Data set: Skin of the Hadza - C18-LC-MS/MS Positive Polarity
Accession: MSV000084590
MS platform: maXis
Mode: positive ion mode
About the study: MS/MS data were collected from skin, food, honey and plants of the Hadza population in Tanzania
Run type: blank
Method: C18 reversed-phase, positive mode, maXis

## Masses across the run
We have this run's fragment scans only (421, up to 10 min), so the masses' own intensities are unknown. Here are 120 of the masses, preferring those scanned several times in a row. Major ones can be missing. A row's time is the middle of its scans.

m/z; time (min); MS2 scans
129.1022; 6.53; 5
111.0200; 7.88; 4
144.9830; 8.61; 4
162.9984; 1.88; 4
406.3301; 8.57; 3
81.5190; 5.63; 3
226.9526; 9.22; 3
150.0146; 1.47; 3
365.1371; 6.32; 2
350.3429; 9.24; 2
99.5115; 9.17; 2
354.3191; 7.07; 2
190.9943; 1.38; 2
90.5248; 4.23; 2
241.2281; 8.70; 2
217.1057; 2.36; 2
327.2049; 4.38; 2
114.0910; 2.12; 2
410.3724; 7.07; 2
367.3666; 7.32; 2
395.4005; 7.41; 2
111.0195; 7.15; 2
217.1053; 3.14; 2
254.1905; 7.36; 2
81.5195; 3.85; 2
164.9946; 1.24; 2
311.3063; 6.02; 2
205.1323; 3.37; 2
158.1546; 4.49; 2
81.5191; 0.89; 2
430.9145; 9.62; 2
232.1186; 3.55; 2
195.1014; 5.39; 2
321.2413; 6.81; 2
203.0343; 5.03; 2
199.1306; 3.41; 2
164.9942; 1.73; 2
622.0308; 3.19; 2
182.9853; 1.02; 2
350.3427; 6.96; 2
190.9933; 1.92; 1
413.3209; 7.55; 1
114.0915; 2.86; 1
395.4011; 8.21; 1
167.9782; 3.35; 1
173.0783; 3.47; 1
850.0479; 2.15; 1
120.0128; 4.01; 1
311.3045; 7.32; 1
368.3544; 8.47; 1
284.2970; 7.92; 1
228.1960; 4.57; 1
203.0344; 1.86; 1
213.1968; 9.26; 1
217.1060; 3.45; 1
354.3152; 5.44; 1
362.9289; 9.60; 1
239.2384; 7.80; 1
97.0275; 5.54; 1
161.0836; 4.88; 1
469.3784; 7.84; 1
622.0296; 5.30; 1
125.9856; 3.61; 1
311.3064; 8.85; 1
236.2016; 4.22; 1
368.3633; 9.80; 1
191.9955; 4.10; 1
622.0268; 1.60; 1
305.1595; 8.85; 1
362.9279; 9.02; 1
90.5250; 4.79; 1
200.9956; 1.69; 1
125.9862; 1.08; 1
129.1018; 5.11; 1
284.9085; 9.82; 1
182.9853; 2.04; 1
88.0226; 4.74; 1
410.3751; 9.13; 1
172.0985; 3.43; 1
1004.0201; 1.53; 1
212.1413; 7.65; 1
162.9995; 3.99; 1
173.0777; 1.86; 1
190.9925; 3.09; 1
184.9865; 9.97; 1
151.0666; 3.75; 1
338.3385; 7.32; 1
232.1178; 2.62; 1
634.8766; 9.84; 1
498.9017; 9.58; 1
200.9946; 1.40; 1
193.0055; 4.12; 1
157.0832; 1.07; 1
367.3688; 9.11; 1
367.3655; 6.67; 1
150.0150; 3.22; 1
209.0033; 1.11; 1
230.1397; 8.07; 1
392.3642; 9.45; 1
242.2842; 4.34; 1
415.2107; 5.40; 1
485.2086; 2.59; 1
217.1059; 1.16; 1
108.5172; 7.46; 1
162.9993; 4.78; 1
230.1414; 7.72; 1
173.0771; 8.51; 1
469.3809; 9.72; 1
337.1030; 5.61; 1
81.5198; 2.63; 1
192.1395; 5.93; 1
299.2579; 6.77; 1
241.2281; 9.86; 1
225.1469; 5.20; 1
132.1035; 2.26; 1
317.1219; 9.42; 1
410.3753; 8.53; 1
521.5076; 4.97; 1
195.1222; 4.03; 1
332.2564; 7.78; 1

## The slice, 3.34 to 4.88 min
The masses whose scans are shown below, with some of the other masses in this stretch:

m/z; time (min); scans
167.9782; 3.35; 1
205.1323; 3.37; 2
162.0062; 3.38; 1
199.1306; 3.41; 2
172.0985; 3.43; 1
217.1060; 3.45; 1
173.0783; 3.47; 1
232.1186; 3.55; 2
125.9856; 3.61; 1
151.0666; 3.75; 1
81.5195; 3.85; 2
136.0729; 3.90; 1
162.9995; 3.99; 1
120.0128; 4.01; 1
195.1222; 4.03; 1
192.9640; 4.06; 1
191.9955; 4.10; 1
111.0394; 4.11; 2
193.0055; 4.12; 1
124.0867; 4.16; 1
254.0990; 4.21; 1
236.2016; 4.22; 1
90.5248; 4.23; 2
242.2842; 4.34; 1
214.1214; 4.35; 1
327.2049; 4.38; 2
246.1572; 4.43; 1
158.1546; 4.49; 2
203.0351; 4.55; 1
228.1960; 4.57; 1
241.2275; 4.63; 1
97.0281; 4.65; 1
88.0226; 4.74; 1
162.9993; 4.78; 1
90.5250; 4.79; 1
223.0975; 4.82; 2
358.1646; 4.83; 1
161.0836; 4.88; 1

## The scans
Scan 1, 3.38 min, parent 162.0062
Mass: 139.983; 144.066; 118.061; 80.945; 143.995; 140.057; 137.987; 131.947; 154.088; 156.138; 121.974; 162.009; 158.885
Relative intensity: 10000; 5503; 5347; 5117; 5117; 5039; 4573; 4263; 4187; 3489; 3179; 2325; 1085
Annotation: Neutral losses: H2O to 143.995. No confident formula. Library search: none.

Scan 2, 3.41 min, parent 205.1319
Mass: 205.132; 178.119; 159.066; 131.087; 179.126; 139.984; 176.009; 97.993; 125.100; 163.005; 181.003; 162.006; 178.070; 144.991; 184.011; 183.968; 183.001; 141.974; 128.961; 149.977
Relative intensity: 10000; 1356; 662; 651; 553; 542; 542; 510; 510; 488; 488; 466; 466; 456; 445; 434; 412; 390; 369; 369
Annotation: Ion formula C10H18N2NaO+; adduct and structure open. Another ion of the same compound would help confirm this.

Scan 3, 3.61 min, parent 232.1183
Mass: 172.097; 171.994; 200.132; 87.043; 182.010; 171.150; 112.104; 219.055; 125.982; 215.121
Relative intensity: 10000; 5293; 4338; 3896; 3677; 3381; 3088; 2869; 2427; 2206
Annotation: Ion formula probably C10H18NO5+. Much of the strong signal is not assigned to this ion.

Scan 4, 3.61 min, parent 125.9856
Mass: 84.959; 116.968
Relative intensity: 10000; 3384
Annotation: Reads as inorganic or metal-containing ion.

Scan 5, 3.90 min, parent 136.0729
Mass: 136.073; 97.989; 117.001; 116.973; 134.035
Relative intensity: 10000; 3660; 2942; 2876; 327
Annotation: Ion formula probably C6H11NNaO+. Another ion of the same compound would help confirm this.

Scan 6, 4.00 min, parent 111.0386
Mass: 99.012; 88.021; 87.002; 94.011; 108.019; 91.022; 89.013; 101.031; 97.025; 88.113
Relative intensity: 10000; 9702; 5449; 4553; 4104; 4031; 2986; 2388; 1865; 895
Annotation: Neutral losses: NH3 to 94.011. No confident formula. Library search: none.

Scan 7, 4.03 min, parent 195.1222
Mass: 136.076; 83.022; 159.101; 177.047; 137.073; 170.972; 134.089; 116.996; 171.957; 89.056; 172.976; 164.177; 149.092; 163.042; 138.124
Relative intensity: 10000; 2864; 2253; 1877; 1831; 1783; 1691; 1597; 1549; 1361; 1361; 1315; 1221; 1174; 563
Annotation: Neutral losses: 2 H2O to 159.101. Low-mass fragments fit 149.092 C5H13N2O3+. No confident formula. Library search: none.

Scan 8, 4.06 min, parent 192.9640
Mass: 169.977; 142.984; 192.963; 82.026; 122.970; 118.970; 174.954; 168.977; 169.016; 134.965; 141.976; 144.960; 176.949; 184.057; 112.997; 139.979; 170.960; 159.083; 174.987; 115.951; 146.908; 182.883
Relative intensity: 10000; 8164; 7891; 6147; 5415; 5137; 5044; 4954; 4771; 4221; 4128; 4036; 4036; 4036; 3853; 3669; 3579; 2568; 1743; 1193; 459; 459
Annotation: Neutral losses: H2O to 174.954, CH4S to 144.960, HPO3 to 112.997. No confident formula. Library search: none.

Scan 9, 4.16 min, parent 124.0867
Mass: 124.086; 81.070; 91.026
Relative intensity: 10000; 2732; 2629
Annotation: Ion formula probably C6H10N3+. This scan alone may not settle the call.

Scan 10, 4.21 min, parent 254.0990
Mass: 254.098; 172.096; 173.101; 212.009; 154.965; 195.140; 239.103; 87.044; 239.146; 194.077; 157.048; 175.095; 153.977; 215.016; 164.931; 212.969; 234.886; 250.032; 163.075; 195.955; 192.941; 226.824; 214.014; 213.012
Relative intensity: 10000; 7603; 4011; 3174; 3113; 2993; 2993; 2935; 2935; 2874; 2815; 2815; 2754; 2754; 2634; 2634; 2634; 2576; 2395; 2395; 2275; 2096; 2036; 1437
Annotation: Neutral losses: C2H4O2 to 194.077. Low-mass fragments fit 87.044 C4H7O2+. No confident formula. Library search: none.

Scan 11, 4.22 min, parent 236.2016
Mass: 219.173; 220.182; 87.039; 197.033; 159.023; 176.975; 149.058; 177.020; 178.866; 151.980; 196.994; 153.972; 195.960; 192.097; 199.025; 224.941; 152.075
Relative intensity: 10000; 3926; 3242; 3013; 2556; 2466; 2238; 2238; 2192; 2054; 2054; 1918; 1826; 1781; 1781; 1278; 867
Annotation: Ion formula probably C15H26NO+. This scan alone may not settle the call. Much of the strong signal is not assigned to this ion.

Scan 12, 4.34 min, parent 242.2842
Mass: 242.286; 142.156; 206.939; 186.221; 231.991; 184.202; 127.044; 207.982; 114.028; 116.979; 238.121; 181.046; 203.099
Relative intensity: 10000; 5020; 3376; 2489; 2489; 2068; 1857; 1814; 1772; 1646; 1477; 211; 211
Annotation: Ion formula C16H36N+; adduct and structure open. Much of the strong signal is not assigned to this ion.

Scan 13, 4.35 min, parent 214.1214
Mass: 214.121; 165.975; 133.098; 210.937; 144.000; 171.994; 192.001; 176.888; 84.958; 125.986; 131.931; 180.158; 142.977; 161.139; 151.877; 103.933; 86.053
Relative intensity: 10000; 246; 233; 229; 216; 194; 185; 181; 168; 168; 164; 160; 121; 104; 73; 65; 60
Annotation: Ion formula C12H17NNaO+; adduct and structure open. Another ion of the same compound would help confirm this.

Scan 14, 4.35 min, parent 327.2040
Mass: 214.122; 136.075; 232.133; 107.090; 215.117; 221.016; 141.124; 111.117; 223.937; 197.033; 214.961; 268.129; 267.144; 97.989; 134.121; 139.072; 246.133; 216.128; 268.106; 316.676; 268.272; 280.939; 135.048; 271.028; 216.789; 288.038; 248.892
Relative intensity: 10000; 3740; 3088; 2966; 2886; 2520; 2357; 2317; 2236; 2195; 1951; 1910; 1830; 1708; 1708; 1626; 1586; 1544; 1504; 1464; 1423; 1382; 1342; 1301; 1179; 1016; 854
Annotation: Neutral losses: C3H9N to 268.129. Low-mass fragments fit 111.117 C8H15+. Formula candidates: C15H27N4O4+ 0.08. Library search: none.

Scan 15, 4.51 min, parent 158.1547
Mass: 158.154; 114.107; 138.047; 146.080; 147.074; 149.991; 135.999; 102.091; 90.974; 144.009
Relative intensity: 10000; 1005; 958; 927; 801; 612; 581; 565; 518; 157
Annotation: Ion formula probably C9H20NO+. This scan alone may not settle the call.

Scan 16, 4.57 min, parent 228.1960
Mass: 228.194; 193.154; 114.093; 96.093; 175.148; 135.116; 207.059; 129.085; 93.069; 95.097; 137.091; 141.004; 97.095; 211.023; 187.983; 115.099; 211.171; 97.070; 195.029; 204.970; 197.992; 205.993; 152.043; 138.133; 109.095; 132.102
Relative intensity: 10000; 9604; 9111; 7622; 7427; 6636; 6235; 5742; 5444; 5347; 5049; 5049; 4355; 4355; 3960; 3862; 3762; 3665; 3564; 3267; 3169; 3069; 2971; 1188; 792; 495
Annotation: Neutral losses: NH3 to 211.171. Low-mass fragments fit 114.093 C6H12NO+. No confident formula. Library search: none.

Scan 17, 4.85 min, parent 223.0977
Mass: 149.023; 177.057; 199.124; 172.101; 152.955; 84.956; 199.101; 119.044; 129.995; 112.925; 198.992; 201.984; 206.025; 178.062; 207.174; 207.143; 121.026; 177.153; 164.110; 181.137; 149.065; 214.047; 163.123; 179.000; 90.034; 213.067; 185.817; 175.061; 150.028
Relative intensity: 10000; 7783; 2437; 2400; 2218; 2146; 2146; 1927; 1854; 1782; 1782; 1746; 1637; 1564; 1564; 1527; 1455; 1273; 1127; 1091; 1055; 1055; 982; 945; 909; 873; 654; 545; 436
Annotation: Ion C12H15O4+, likely [M+H]+ of C12H14O4; structure open. Much of the strong signal is not assigned to this ion.

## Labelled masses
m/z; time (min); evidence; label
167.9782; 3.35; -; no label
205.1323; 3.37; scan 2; probably C10H18N2NaO+
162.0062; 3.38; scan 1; no label
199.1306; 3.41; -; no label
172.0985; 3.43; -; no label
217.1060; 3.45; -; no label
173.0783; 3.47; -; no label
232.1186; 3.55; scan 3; tentatively C10H18NO5+ (the spectrum may be mixed)
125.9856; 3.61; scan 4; probably an inorganic or metal-containing ion
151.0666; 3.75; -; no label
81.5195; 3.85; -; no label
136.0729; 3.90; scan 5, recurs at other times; tentatively C6H11NNaO+ (perhaps background, or a peak's tail)
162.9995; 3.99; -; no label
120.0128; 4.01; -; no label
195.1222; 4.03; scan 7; no label
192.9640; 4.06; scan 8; no label
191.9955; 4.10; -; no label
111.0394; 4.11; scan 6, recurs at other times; no label (perhaps background, or a peak's tail)
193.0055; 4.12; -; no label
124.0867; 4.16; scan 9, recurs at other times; tentatively C6H10N3+ (perhaps background, or a peak's tail)
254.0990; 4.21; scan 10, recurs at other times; no label (perhaps background, or a peak's tail)
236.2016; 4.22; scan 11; tentatively C15H26NO+ (the spectrum may be mixed)
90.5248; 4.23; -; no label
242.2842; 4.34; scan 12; probably C16H36N+ (the spectrum may be mixed)
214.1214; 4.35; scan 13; probably C12H17NNaO+
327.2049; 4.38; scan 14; no label
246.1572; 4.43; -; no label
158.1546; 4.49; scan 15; tentatively C9H20NO+
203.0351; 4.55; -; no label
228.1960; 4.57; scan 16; no label
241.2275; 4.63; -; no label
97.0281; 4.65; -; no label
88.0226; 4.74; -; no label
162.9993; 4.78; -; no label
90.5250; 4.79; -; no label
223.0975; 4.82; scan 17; probably C12H14O4 [M+H]+ (the spectrum may be mixed)
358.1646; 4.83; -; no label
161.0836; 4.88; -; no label